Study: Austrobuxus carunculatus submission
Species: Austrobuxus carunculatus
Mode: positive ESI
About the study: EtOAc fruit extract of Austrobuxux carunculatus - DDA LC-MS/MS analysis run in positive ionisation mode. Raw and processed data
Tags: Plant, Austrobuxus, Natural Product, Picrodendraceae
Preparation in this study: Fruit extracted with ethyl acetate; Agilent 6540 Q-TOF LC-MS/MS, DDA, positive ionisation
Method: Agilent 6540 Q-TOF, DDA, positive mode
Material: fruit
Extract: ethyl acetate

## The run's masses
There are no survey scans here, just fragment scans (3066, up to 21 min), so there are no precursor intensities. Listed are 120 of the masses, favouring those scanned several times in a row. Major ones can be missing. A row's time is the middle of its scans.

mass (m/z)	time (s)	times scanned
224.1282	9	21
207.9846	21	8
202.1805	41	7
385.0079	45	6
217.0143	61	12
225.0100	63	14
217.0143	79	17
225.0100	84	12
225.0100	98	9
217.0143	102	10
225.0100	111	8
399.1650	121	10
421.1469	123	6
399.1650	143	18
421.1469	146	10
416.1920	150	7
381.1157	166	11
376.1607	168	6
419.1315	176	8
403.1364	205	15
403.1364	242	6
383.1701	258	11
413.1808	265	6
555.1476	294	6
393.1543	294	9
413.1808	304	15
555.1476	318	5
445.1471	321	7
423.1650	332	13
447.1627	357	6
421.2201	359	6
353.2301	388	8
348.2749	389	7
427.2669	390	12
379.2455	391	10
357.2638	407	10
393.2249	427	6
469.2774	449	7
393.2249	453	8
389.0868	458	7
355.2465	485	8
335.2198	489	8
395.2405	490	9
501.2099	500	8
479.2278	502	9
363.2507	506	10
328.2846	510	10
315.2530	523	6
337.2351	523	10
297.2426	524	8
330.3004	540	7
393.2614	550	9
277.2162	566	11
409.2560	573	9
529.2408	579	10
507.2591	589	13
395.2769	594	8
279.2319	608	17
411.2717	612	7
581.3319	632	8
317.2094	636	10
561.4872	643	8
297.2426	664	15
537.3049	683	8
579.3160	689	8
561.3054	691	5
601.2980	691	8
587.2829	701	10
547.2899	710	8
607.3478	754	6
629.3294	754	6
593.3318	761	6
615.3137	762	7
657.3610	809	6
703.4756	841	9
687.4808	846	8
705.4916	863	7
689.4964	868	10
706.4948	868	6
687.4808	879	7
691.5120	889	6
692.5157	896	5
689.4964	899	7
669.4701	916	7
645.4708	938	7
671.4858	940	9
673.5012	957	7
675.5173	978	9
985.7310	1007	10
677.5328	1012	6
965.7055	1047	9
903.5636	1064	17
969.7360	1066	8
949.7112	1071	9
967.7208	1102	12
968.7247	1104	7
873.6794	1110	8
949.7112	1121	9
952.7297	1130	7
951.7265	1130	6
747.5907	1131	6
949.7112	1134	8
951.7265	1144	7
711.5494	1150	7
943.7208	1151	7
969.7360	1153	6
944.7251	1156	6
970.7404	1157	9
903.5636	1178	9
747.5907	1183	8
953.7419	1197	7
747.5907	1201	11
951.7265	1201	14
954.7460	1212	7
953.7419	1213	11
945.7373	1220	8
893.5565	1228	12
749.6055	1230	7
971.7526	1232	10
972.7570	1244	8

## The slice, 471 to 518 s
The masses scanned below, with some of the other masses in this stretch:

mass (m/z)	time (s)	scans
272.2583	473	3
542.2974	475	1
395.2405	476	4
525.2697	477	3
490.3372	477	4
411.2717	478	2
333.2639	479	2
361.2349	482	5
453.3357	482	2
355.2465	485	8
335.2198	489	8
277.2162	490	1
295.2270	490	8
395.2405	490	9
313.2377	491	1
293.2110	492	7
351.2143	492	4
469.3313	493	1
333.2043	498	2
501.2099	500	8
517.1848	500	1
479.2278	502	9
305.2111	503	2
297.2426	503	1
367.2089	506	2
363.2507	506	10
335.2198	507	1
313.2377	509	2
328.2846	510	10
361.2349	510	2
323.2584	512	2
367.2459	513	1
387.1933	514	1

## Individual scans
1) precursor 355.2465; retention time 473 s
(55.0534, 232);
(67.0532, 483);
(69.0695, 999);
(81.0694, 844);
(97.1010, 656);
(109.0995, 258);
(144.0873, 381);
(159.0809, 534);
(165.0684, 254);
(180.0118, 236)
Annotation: Ion C18H36NaO5+, likely [M+Na]+ of C18H36O5; structure open. Another ion of the same compound would help confirm this.
Assigned peaks: 55.0534 = C4H7+; 67.0532 = C5H7+; 69.0695 = C5H9+; 81.0694 = C6H9+; 97.1010 = C7H13+

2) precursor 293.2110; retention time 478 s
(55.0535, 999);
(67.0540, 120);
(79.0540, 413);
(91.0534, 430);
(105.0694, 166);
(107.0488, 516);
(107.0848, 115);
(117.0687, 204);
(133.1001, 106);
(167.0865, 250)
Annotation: Composition C18H29O3+; not identified further.
Assigned peaks: 55.0535 = C4H7+; 67.0540 = C5H7+; 79.0540 = C6H7+; 91.0534 = C7H7+; 105.0694 = C8H9+ (loss of C10H20O3); 107.0488 = C7H7O+ (loss of C11H22O2); 107.0848 = C8H11+ (loss of C10H18O3); 133.1001 = C10H13+ (loss of C8H16O3)

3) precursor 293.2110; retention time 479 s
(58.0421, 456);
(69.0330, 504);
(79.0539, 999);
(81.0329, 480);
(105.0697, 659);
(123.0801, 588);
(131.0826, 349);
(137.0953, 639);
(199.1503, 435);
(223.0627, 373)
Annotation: Ion C18H29O3+, likely [M+H]+ of C18H28O3; structure open.
Assigned peaks: 69.0330 = C4H5O+; 79.0539 = C6H7+; 81.0329 = C5H5O+; 105.0697 = C8H9+ (loss of C10H20O3); 123.0801 = C8H11O+ (loss of C10H18O2); 137.0953 = C9H13O+ (loss of C9H16O2)

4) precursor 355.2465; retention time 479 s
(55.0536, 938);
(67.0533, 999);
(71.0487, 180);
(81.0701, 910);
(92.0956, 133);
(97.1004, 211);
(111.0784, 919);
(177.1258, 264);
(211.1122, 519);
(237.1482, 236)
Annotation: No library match. No formula scored well. Small ions: 81.0701 C6H9+, 71.0487 C4H7O+, 55.0536 C4H7+.

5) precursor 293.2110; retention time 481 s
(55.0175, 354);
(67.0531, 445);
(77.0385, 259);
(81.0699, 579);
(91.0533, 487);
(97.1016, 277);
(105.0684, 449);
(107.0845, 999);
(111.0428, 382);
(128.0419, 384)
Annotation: Composition C18H29O3+; not identified further.
Assigned peaks: 55.0175 = C3H3O+; 77.0385 = C6H5+; 81.0699 = C6H9+; 91.0533 = C7H7+; 97.1016 = C7H13+ (loss of C11H16O3); 107.0845 = C8H11+ (loss of C10H18O3)

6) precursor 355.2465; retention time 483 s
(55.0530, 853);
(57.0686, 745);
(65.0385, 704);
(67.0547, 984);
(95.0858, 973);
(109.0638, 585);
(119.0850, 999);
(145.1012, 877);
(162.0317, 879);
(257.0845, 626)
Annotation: Ion C18H36NaO5+, likely [M+Na]+ of C18H36O5; structure open. Another ion of the same compound would help confirm this.
Assigned peaks: 65.0385 = C5H5+; 67.0547 = C5H7+; 95.0858 = C7H11+; 109.0638 = C7H9O+; 119.0850 = C9H11+; 145.1012 = C11H13+

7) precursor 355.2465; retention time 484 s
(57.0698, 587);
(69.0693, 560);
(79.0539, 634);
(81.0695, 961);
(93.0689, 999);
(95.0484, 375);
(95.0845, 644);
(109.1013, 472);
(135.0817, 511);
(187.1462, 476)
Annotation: Ion C18H36NaO5+, likely [M+Na]+ of C18H36O5; structure open. Another ion of the same compound would help confirm this.
Assigned peaks: 57.0698 = C4H9+; 69.0693 = C5H9+; 79.0539 = C6H7+; 81.0695 = C6H9+; 93.0689 = C7H9+; 95.0484 = C6H7O+; 95.0845 = C7H11+; 109.1013 = C8H13+

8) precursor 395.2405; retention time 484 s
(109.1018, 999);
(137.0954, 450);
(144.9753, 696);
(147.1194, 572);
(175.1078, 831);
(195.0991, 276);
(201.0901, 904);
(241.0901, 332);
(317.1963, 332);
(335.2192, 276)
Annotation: Ion formula probably C20H36NaO6+.
Assigned peaks: 109.1018 = C8H13+; 137.0954 = C9H13O+; 195.0991 = C9H16NaO3+; 201.0901 = C13H13O2+; 317.1963 = C16H29O6+ (loss of C4H7Na); 335.2192 = C18H32NaO4+ (loss of C2H4O2)

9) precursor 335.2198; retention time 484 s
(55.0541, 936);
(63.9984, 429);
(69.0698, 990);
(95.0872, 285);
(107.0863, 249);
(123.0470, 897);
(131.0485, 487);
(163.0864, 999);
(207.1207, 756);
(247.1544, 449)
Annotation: Ion formula probably C18H32NaO4+. This spectrum alone may not be enough to confirm it. Some main peaks are unassigned, so the spectrum may be mixed.

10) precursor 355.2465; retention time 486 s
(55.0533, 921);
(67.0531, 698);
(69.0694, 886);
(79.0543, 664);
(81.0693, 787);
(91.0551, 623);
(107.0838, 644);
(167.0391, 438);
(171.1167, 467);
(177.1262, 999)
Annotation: Ion C18H36NaO5+, likely [M+Na]+ of C18H36O5; structure open. Another ion of the same compound would help confirm this.
Assigned peaks: 55.0533 = C4H7+; 67.0531 = C5H7+; 69.0694 = C5H9+; 79.0543 = C6H7+; 81.0693 = C6H9+; 91.0551 = C7H7+; 171.1167 = C13H15+; 177.1262 = C12H17O+

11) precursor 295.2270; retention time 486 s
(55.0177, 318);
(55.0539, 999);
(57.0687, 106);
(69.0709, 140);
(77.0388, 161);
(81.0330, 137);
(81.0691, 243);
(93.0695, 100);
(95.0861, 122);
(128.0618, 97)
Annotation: Composition C18H31O3+; not identified further.
Assigned peaks: 55.0177 = C3H3O+; 55.0539 = C4H7+; 77.0388 = C6H5+; 81.0330 = C5H5O+; 81.0691 = C6H9+; 93.0695 = C7H9+; 95.0861 = C7H11+

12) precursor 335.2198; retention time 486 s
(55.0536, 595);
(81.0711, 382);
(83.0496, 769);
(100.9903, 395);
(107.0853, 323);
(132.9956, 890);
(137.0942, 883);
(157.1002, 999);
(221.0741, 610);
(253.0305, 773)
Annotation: Likely the lipid FA 18:2;O2 (C18H32O4, [M+Na]+). Another ion of the same compound would help confirm this.
Assigned peaks: 55.0536 = C4H7+; 83.0496 = C5H7O+; 107.0853 = C8H11+; 137.0942 = C7H14NaO+ (loss of C11H18O3); 157.1002 = C12H13+

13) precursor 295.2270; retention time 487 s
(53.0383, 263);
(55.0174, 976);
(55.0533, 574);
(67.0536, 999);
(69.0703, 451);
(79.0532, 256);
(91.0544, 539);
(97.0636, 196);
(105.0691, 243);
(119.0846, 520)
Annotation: Composition C18H31O3+; not identified further.
Assigned peaks: 53.0383 = C4H5+; 55.0174 = C3H3O+; 55.0533 = C4H7+; 67.0536 = C5H7+; 69.0703 = C5H9+; 79.0532 = C6H7+; 91.0544 = C7H7+; 105.0691 = C8H9+ (loss of C10H22O3); 119.0846 = C9H11+ (loss of C9H20O3)

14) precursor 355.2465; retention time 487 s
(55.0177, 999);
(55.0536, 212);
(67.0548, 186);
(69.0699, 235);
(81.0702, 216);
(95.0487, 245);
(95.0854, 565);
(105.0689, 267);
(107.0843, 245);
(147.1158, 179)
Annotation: Ion C18H36NaO5+, likely [M+Na]+ of C18H36O5; structure open. Another ion of the same compound would help confirm this.
Assigned peaks: 55.0177 = C3H3O+; 55.0536 = C4H7+; 67.0548 = C5H7+; 69.0699 = C5H9+; 81.0702 = C6H9+; 95.0487 = C6H7O+; 95.0854 = C7H11+; 105.0689 = C8H9+; 147.1158 = C11H15+

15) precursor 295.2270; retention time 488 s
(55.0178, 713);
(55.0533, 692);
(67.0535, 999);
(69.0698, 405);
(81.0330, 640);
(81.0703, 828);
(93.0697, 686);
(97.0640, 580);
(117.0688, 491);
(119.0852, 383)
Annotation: Ion C18H31O3+, likely [M+H]+ of C18H30O3; structure open.
Assigned peaks: 55.0178 = C3H3O+; 55.0533 = C4H7+; 67.0535 = C5H7+; 69.0698 = C5H9+; 81.0330 = C5H5O+; 81.0703 = C6H9+; 93.0697 = C7H9+; 97.0640 = C6H9O+ (loss of C12H22O2); 117.0688 = C9H9+; 119.0852 = C9H11+ (loss of C9H20O3)

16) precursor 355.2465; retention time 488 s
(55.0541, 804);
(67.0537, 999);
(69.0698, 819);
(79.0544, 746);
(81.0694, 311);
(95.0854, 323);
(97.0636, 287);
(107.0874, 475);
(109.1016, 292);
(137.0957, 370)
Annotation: Ion formula probably C18H36NaO5+. Another ion of the same compound would help confirm this.
Assigned peaks: 55.0541 = C4H7+; 67.0537 = C5H7+; 69.0698 = C5H9+; 79.0544 = C6H7+; 81.0694 = C6H9+; 95.0854 = C7H11+; 109.1016 = C8H13+; 137.0957 = C9H13O+

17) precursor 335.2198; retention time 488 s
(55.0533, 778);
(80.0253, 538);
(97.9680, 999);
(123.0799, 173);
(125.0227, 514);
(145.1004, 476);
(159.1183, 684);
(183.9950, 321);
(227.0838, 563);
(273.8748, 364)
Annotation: Composition C18H32NaO4+; not identified further. Another ion of the same compound would help confirm this.

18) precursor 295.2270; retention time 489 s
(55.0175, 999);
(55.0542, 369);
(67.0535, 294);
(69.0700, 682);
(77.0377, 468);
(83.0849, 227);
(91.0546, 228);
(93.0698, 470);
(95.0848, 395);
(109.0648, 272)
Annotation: Ion C18H31O3+, likely [M+H]+ of C18H30O3; structure open.
Assigned peaks: 55.0175 = C3H3O+; 55.0542 = C4H7+; 67.0535 = C5H7+; 69.0700 = C5H9+; 77.0377 = C6H5+; 83.0849 = C6H11+; 91.0546 = C7H7+; 93.0698 = C7H9+; 95.0848 = C7H11+; 109.0648 = C7H9O+ (loss of C11H22O2)

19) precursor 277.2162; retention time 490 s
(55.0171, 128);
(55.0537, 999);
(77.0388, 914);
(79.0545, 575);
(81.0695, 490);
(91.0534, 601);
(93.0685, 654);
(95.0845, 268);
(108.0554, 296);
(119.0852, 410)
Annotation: Composition C18H29O2+; not identified further.
Assigned peaks: 55.0171 = C3H3O+; 55.0537 = C4H7+; 77.0388 = C6H5+; 79.0545 = C6H7+ (loss of C12H22O2); 81.0695 = C6H9+ (loss of C12H20O2); 91.0534 = C7H7+ (loss of C11H22O2); 95.0845 = C7H11+ (loss of C11H18O2); 119.0852 = C9H11+ (loss of C9H18O2)

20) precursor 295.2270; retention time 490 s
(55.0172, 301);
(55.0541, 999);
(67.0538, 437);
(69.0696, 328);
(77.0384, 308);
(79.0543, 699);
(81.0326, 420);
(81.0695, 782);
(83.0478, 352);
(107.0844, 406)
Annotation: Ion C18H31O3+, likely [M+H]+ of C18H30O3; structure open.
Assigned peaks: 55.0172 = C3H3O+; 55.0541 = C4H7+; 67.0538 = C5H7+; 69.0696 = C5H9+; 77.0384 = C6H5+; 79.0543 = C6H7+; 81.0326 = C5H5O+; 81.0695 = C6H9+

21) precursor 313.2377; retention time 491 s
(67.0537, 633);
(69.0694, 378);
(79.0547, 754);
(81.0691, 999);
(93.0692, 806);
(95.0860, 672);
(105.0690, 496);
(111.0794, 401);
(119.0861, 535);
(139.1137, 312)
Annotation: Appears at about the same time as scan 12, and together they fit one molecule, C18H32O4, as [M+Na]+ there and [M+H]+ here. That would make the ion C18H33O4+.
Assigned peaks: 67.0537 = C5H7+; 69.0694 = C5H9+; 79.0547 = C6H7+; 81.0691 = C6H9+; 93.0692 = C7H9+; 95.0860 = C7H11+; 105.0690 = C8H9+; 111.0794 = C7H11O+; 119.0861 = C9H11+

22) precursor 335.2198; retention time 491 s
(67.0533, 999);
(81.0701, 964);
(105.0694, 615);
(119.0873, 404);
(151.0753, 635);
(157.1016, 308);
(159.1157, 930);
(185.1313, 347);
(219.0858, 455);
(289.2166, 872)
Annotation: Ion formula probably C18H32NaO4+.
Assigned peaks: 67.0533 = C5H7+; 81.0701 = C6H9+; 105.0694 = C8H9+; 151.0753 = C9H11O2+; 157.1016 = C12H13+; 159.1157 = C12H15+

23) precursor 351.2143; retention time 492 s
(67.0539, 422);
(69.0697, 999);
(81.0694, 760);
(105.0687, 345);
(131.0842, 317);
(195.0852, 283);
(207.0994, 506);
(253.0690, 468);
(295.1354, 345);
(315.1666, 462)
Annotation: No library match. No formula scored well. Small ions: 81.0694 C6H9+, 69.0697 C5H9+, 67.0539 C5H7+.

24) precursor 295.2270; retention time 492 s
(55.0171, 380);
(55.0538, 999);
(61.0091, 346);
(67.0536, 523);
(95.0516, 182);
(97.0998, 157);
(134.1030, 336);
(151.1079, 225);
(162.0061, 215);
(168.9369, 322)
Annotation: Composition C18H31O3+; not identified further.
Assigned peaks: 55.0171 = C3H3O+; 55.0538 = C4H7+; 67.0536 = C5H7+

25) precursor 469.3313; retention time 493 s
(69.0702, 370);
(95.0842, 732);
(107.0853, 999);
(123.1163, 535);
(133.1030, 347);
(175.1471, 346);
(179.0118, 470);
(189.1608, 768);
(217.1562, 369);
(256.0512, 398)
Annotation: Composition C30H45O4+; not identified further.
Assigned peaks: 69.0702 = C5H9+; 107.0853 = C8H11+; 123.1163 = C9H15+; 175.1471 = C13H19+

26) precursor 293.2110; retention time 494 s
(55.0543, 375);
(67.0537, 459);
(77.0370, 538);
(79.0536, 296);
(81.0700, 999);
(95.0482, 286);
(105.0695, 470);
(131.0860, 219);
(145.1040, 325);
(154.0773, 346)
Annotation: Composition C18H29O3+; not identified further.
Assigned peaks: 55.0543 = C4H7+; 67.0537 = C5H7+; 79.0536 = C6H7+; 81.0700 = C6H9+; 95.0482 = C6H7O+ (loss of C12H22O2); 105.0695 = C8H9+ (loss of C10H20O3); 131.0860 = C10H11+ (loss of C8H18O3); 154.0773 = C12H10+•

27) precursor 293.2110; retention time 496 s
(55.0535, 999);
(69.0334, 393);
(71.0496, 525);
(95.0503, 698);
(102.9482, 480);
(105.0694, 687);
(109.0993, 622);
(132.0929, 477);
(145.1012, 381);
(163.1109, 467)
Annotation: Composition C18H29O3+; not identified further.
Assigned peaks: 55.0535 = C4H7+; 69.0334 = C4H5O+; 71.0496 = C4H7O+; 105.0694 = C8H9+ (loss of C10H20O3); 132.0929 = C10H12+•; 145.1012 = C11H13+ (loss of C7H16O3); 163.1109 = C11H15O+ (loss of C7H14O2)

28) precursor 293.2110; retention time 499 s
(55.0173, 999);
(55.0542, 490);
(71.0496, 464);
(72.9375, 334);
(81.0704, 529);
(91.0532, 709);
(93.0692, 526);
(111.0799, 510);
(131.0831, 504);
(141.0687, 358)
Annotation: Composition C18H29O3+; not identified further.
Assigned peaks: 55.0173 = C3H3O+; 55.0542 = C4H7+; 71.0496 = C4H7O+; 81.0704 = C6H9+; 91.0532 = C7H7+; 93.0692 = C7H9+; 111.0799 = C7H11O+ (loss of C11H18O2)

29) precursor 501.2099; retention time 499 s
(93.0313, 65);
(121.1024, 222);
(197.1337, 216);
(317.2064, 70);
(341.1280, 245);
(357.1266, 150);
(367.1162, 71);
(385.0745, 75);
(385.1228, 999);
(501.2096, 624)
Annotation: Ion formula probably C25H34NaO9+. Another ion of the same compound would help confirm this.

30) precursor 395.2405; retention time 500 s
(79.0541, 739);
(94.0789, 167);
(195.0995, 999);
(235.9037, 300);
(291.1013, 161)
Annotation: Composition C20H36NaO6+; not identified further.
Assigned peaks: 79.0541 = C6H7+; 195.0995 = C9H16NaO3+

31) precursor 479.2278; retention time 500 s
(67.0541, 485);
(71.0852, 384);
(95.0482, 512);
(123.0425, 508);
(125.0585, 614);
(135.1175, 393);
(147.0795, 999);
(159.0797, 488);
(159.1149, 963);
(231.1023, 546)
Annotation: Ion formula probably C25H35O9+.
Assigned peaks: 67.0541 = C5H7+; 71.0852 = C5H11+; 95.0482 = C6H7O+; 135.1175 = C10H15+; 147.0795 = C10H11O+; 159.0797 = C11H11O+

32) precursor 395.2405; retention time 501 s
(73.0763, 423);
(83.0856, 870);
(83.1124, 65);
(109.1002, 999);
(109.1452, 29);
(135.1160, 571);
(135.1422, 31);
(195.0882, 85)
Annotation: Ion C20H36NaO6+, likely [M+Na]+ of C20H36O6; structure open.
Possible structures for C20H36O6 [M+Na]+ (probability): 4,7-di(butanoyloxy)octyl butanoate, CCCC(=O)OCCCC(CCC(C)OC(=O)CCC)OC(=O)CCC, p=0.46; other, p=0.54
Assigned peaks: 83.0856 = C6H11+; 109.1002 = C8H13+; 135.1160 = C10H15+

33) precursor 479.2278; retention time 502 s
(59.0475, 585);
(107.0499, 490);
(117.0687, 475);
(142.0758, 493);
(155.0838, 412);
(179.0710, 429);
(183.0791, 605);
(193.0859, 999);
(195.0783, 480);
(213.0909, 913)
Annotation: Ion formula probably C25H35O9+. A better scan would help confirm this.

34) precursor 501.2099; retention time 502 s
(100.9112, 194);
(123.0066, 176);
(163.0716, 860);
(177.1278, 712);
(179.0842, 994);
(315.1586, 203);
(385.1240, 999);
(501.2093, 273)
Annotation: Ion formula probably C25H34NaO9+. Another ion of the same compound would help confirm this.
Assigned peaks: 177.1278 = C12H17O+; 315.1586 = C19H23O4+ (loss of C6H11NaO5); 385.1240 = C19H22NaO7+ (loss of C6H12O2); 501.2093 = C25H34NaO9+ (precursor)

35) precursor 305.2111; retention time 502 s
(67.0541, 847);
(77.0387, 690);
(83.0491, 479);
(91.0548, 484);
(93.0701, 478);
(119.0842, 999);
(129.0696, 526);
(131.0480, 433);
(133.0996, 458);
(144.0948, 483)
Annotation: Composition C19H29O3+; not identified further.
Possible structures for C19H28O3 [M+H]+ (probability): CC12CCC3C(CCC4CC(=O)OCC43C)C1C=CCC2O, p=0.10; 2-hydroxytestosterone, CC12CC(O)C(=O)C=C1CCC1C2CCC2(C)C(O)CCC12, p=0.08; 19-Hydroxytestosterone, CC12CCC3C(CCC4=CC(=O)CCC43CO)C1CCC2O, p=0.07; other, p=0.75
Assigned peaks: 67.0541 = C5H7+; 77.0387 = C6H5+; 83.0491 = C5H7O+; 91.0548 = C7H7+; 93.0701 = C7H9+; 129.0696 = C10H9+ (loss of C9H20O3); 131.0480 = C9H7O+ (loss of C10H22O2)

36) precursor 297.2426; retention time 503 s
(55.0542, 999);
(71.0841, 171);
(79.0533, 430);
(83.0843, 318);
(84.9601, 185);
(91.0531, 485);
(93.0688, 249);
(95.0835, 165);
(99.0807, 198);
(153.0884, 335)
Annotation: Composition C18H33O3+; not identified further.
Assigned peaks: 55.0542 = C4H7+; 79.0533 = C6H7+; 91.0531 = C7H7+; 93.0688 = C7H9+; 99.0807 = C6H11O+ (loss of C12H22O2)

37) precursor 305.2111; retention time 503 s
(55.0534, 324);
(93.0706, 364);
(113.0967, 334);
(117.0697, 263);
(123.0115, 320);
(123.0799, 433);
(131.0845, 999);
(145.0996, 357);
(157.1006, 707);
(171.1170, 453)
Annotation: Ion C19H29O3+, likely [M+H]+ of C19H28O3; structure open.
Possible structures for C19H28O3 [M+H]+ (probability): 11beta,17beta-dihydroxyandrost-4-ene-3-one, CC12CCC(=O)C=C1CCC1C2C(O)CC2(C)C(O)CCC12, p=0.32; CC12CC(O)C3C(CCC4CC5OC5CC43C)C1CCC2=O, p=0.10; CC12CC(=O)C3C(CCC4CC(=O)CCC43C)C1CC(O)C2, p=0.07; 11-Ketodihydrotestosterone, CC12CC(=O)C3C(CCC4CC(=O)CCC43C)C1CCC2O, p=0.07; other, p=0.44
Assigned peaks: 55.0534 = C4H7+; 93.0706 = C7H9+; 113.0967 = C7H13O+ (loss of C12H16O2); 117.0697 = C9H9+ (loss of C10H20O3); 123.0799 = C8H11O+ (loss of C11H18O2); 131.0845 = C10H11+ (loss of C9H18O3); 157.1006 = C12H13+ (loss of C7H16O3); 171.1170 = C13H15+ (loss of C6H14O3)

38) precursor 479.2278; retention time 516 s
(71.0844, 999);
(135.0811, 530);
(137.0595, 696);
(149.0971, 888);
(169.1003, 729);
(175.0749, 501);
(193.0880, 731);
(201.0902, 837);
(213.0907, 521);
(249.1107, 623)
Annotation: Ion formula probably C25H35O9+.

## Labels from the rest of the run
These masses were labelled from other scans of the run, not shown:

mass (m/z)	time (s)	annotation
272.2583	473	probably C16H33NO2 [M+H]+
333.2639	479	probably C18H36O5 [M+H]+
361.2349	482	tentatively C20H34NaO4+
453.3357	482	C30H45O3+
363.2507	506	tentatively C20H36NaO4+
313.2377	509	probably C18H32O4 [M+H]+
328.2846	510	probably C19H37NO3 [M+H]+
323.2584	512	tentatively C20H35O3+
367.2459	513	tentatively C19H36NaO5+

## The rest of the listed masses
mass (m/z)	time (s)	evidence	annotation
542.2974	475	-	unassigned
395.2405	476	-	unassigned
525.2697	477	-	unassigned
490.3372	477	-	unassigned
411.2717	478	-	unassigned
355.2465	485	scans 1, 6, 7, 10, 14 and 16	probably C18H36O5 [M+Na]+
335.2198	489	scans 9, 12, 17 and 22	likely FA 18:2;O2, C18H32O4 [M+Na]+
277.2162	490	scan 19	C18H29O2+
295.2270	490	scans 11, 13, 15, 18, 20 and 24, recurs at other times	probably C18H30O3 [M+H]+ (perhaps background, or a peak's tail)
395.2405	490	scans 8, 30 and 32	probably C20H36O6 [M+Na]+
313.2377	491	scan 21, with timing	probably [M+H]+ of the molecule that gives 335.2198 (likely FA 18:2;O2)
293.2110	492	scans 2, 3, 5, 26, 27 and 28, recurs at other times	probably C18H28O3 [M+H]+ (perhaps background, or a peak's tail)
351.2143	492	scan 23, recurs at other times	unassigned (perhaps background, or a peak's tail)
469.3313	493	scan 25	C30H45O4+
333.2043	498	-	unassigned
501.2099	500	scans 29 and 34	tentatively C25H34NaO9+
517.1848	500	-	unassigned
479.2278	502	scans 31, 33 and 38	tentatively C25H35O9+
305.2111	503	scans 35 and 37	probably C19H28O3 [M+H]+
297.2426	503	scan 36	C18H33O3+
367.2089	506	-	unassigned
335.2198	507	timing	probably [M+Na]+ of the molecule that gives 313.2377 (C18H32O4)
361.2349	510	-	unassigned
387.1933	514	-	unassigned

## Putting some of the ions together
- At 489 s, 2 masses probably come from one molecule, likely FA 18:2;O2 (C18H32O4): 335.2198 [M+Na]+ and 313.2377 [M+H]+.
- At 509 s, 2 masses probably come from one molecule, C18H32O4: 313.2377 [M+H]+ and 335.2198 [M+Na]+.